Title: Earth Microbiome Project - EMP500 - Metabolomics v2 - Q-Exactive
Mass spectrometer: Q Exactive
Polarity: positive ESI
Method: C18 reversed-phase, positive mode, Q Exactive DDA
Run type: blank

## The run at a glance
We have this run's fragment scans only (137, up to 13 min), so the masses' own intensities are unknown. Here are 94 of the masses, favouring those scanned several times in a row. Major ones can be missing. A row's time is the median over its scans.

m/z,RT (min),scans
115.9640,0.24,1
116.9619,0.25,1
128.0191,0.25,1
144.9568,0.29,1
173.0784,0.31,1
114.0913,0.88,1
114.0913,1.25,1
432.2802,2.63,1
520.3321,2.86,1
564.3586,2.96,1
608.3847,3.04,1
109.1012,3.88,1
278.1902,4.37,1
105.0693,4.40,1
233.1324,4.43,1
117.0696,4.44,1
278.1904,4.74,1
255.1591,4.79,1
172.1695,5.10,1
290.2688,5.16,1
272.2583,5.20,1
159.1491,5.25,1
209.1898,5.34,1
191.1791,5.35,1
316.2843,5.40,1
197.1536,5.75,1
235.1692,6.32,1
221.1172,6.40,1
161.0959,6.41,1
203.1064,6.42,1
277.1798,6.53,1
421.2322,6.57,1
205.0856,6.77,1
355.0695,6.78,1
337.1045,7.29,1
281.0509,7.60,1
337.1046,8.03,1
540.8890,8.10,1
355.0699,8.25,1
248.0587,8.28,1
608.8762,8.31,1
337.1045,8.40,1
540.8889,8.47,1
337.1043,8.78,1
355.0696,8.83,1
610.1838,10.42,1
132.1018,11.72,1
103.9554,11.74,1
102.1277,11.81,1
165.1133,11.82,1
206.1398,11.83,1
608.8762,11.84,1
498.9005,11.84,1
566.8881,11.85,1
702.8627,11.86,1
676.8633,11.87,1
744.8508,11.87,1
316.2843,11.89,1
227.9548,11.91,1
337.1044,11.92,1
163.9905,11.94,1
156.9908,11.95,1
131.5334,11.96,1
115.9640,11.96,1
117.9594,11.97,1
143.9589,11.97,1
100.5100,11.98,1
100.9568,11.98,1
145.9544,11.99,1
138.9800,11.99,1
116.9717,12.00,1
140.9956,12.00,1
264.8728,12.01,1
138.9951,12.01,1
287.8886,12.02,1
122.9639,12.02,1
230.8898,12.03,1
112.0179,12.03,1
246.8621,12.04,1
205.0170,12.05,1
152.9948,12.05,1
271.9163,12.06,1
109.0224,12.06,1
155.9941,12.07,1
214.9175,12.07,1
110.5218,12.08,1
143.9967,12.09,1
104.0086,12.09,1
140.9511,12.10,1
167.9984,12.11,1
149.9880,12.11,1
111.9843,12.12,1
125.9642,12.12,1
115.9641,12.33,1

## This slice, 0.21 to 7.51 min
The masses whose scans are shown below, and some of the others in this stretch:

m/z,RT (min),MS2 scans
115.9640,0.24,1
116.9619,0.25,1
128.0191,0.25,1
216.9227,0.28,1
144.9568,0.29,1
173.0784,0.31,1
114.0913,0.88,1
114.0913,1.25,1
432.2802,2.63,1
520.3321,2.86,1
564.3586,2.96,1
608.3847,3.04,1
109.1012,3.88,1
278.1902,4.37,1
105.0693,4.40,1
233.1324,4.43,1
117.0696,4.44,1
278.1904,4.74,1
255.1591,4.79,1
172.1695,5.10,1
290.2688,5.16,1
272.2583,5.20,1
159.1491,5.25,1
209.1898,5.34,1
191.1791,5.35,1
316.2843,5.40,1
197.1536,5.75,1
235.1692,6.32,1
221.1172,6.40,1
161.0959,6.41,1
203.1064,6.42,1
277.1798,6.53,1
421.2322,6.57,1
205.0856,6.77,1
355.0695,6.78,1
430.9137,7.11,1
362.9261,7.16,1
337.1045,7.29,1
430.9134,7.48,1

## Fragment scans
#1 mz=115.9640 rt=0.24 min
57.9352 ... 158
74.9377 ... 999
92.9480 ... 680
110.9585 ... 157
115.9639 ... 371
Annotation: Likely inorganic or metal-containing ion. Estimated probability 0.80.

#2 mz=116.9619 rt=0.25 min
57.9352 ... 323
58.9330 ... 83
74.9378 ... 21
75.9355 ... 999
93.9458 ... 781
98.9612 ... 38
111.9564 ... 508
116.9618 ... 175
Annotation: Likely inorganic or metal-containing ion. Estimated probability 0.80.

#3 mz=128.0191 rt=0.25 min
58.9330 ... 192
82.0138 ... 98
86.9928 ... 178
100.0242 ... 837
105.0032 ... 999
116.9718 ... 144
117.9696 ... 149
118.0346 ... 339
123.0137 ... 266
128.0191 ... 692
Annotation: Probably not a sample metabolite as such: magnesium adduct ion, MgC3H6NO3+. Estimated probability 0.73.

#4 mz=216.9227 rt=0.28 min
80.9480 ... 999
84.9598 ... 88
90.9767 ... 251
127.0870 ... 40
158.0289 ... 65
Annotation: Likely inorganic or metal-containing ion. Estimated probability 0.80.

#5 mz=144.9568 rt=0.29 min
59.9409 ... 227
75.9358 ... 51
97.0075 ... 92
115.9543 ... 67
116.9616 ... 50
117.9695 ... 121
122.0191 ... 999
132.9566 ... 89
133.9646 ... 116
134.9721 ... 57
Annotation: Likely inorganic or metal-containing ion. Estimated probability 0.80.

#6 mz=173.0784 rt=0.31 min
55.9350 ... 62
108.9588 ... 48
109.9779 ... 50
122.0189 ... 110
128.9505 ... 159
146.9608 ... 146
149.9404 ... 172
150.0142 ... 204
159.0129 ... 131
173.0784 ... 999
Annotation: Best ion formula, uncertain: C6H14NaO4+. Another ion of the same compound would help confirm this.

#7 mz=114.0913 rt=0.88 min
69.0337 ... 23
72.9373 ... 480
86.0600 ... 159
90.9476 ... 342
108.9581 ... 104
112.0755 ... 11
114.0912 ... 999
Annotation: Best ion formula, uncertain: C6H12NO+.

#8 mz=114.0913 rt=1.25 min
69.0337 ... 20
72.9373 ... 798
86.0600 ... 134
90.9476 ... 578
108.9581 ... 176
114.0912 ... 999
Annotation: Best ion formula, uncertain: C6H12NO+. Some main peaks are unassigned, so the spectrum may be mixed.

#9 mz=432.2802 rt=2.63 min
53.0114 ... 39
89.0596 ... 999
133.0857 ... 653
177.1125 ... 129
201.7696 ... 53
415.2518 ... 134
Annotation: [M+NH4]+ of C18H38O10, probably Nonaethylene glycol, OCCOCCOCCOCCOCCOCCOCCOCCOCCO. Estimated probability 0.87. Class: Organooxygen compounds.
Possible structures for C18H38O10 [M+NH4]+ (probability):
- Nonaethylene glycol, OCCOCCOCCOCCOCCOCCOCCOCCOCCO 0.87
- other 0.13
Assigned peaks:
- 89.0596 C4H9O2+
- 133.0857 C6H13O3+
- 177.1125 C8H17O4+

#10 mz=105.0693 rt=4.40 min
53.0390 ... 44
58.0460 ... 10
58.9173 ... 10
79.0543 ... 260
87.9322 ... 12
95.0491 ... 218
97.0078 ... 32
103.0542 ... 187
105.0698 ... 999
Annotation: The ion is C8H9+.

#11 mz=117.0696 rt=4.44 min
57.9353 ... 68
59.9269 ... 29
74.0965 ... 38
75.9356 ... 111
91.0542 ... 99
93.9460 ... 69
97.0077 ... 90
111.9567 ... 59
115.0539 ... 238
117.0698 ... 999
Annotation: The ion is C9H9+.

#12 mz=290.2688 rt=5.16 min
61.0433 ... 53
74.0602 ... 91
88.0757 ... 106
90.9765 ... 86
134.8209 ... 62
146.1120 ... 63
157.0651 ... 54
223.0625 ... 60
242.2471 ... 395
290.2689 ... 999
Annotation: Likely formula C16H35NO3 ([M+H]+, ion C16H36NO3+). Estimated probability 0.81.
Possible structures (probability):
- 16-hydroxypalmitic acid, O=C(O)CCCCCCCCCCCCCCCO as [M+NH4]+ 0.09
- 1-(2-butoxyethoxy)-3-(2,2,3-trimethylbutylamino)propan-2-ol, CCCCOCCOCC(O)CNCC(C)(C)C(C)C as [M+H]+ 0.03
- other 0.88
Assigned peaks:
- 74.0602 C3H8NO+
- 88.0757 C4H10NO+
- 242.2471 C15H32NO+ (CH4O2 lost)
- 290.2689 precursor

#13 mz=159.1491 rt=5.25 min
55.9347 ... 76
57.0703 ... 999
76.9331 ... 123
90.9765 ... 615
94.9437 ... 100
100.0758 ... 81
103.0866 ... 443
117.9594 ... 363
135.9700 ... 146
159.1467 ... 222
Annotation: [M+H]+ of C8H18N2O, probably N-Nitrosodibutylamine (NDBA), CCCCN(CCCC)N=O. Estimated probability 0.72. Class: Organonitrogen compounds.
Possible structures for C8H18N2O [M+H]+ (probability):
- N-Nitrosodibutylamine (NDBA), CCCCN(CCCC)N=O 0.72
- N,N-bis(2-methylpropyl)nitrous amide, CC(C)CN(CC(C)C)N=O 0.09
- other 0.19
Assigned peaks:
- 57.0703 C4H9+
- 100.0758 C5H10NO+ (C3H9N lost)
- 103.0866 C4H11N2O+ (C4H8 lost)

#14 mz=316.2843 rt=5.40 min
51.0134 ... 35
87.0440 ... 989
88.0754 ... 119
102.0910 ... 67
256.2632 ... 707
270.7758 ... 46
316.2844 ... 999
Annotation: [M+H]+ of C18H37NO3; a weak lead is 2-[dodecyl(2-hydroxyethyl)amino]ethyl acetate, CCCCCCCCCCCCN(CCO)CCOC(C)=O or something close to it. Estimated probability 0.51.
Possible structures for C18H37NO3 [M+H]+ (probability):
- 2-[dodecyl(2-hydroxyethyl)amino]ethyl acetate, CCCCCCCCCCCCN(CCO)CCOC(C)=O 0.35
- other 0.65
Assigned peaks:
- 87.0440 C4H7O2+
- 88.0754 C4H10NO+
- 102.0910 C5H12NO+
- 256.2632 C16H34NO+ (C2H4O2 lost)
- 316.2844 precursor

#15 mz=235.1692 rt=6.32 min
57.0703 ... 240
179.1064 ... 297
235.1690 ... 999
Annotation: [M+H]+ of C15H22O2, probably 3,5-Ditert-butyl-4-hydroxybenzaldehyde, CC(C)(C)c1cc(C=O)cc(C(C)(C)C)c1O. Estimated probability 0.88.
Possible structures for C15H22O2 [M+H]+ (probability):
- 3,5-Ditert-butyl-4-hydroxybenzaldehyde, CC(C)(C)c1cc(C=O)cc(C(C)(C)C)c1O 0.88
- 3,5-Di-tert-butylsalicylaldehyde, CC(C)(C)c1cc(C=O)c(O)c(C(C)(C)C)c1 0.06
- other 0.06
Assigned peaks:
- 57.0703 C4H9+
- 179.1064 C11H15O2+ (C4H8 lost)
- 235.1690 precursor

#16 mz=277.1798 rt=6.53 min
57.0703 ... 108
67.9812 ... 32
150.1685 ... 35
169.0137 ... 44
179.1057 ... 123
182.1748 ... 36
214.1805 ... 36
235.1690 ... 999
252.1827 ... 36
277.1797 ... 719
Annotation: The ion is C17H25O3+. A better scan would help confirm this. Estimated probability 0.98.
Assigned peaks:
- 57.0703 C4H9+
- 179.1057 C11H15O2+ (C6H10O lost)
- 235.1690 C15H23O2+ (C2H2O lost)
- 277.1797 precursor

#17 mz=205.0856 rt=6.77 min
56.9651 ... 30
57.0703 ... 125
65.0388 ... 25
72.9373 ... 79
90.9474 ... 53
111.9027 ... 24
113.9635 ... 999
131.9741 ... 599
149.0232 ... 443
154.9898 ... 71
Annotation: The ion is C12H13O3+. A better scan would help confirm this. Some main peaks are unassigned, so the spectrum may be mixed.

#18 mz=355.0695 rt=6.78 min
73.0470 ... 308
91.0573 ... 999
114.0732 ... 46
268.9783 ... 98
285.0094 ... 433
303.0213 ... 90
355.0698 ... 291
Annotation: Likely siloxane background ion. Estimated probability 0.95.

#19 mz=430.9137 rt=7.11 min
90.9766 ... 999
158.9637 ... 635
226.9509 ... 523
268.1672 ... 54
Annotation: Likely salt cluster ion. Estimated probability 0.84.

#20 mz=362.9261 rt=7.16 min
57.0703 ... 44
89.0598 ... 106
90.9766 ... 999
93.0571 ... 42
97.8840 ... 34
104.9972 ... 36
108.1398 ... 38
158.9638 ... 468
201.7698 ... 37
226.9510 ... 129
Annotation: Likely salt cluster ion. Estimated probability 0.94.

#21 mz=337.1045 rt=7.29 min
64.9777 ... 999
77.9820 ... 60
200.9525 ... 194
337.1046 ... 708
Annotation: Best ion formula, uncertain: C18H18NaO5+. A better scan would help confirm this. Some main peaks are unassigned, so the spectrum may be mixed.

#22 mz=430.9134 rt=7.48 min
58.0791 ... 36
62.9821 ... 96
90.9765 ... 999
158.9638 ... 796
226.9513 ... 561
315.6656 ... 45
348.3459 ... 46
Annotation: Likely salt cluster ion. Estimated probability 0.84.

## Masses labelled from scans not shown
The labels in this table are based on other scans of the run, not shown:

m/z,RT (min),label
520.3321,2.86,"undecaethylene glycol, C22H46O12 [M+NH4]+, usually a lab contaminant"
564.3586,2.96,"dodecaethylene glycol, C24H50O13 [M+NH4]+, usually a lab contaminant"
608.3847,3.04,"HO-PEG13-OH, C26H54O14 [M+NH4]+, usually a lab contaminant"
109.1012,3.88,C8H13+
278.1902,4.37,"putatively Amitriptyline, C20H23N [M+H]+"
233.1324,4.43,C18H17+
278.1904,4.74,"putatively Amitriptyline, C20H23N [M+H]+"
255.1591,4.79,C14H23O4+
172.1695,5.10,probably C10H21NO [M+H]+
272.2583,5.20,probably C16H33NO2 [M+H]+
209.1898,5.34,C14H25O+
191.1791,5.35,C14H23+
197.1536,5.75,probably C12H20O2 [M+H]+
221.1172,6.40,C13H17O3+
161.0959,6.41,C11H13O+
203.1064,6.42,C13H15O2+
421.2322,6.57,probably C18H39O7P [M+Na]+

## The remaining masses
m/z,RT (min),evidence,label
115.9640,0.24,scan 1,probably an inorganic or metal-containing ion
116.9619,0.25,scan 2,probably an inorganic or metal-containing ion
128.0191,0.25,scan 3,probably a magnesium adduct ion
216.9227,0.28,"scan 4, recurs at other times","probably an inorganic or metal-containing ion (perhaps background, or a peak's tail)"
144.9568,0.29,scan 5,probably an inorganic or metal-containing ion
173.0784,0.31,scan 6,tentatively C6H14NaO4+
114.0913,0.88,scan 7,tentatively C6H12NO+
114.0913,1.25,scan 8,tentatively C6H12NO+ (the spectrum may be mixed)
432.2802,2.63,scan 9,"likely Nonaethylene glycol, C18H38O10 [M+NH4]+, usually a lab contaminant"
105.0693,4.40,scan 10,probably C8H9+
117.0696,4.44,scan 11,probably C9H9+
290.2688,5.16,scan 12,probably C16H35NO3 [M+H]+
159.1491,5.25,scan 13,"likely N-Nitrosodibutylamine (NDBA), C8H18N2O [M+H]+"
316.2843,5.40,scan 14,"tentatively 2-[dodecyl(2-hydroxyethyl)amino]ethyl acetate or an isomer, C18H37NO3 [M+H]+, usually a lab contaminant"
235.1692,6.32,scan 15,"likely 3,5-Ditert-butyl-4-hydroxybenzaldehyde, C15H22O2 [M+H]+, usually a lab contaminant"
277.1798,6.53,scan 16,probably C17H25O3+
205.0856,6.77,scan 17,probably C12H13O3+ (the spectrum may be mixed)
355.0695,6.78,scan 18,probably a siloxane background ion
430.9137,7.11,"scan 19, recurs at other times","probably a salt cluster ion (perhaps background, or a peak's tail)"
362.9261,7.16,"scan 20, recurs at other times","probably a salt cluster ion (perhaps background, or a peak's tail)"
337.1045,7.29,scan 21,tentatively C18H18NaO5+ (the spectrum may be mixed)
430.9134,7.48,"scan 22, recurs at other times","probably a salt cluster ion (perhaps background, or a peak's tail)"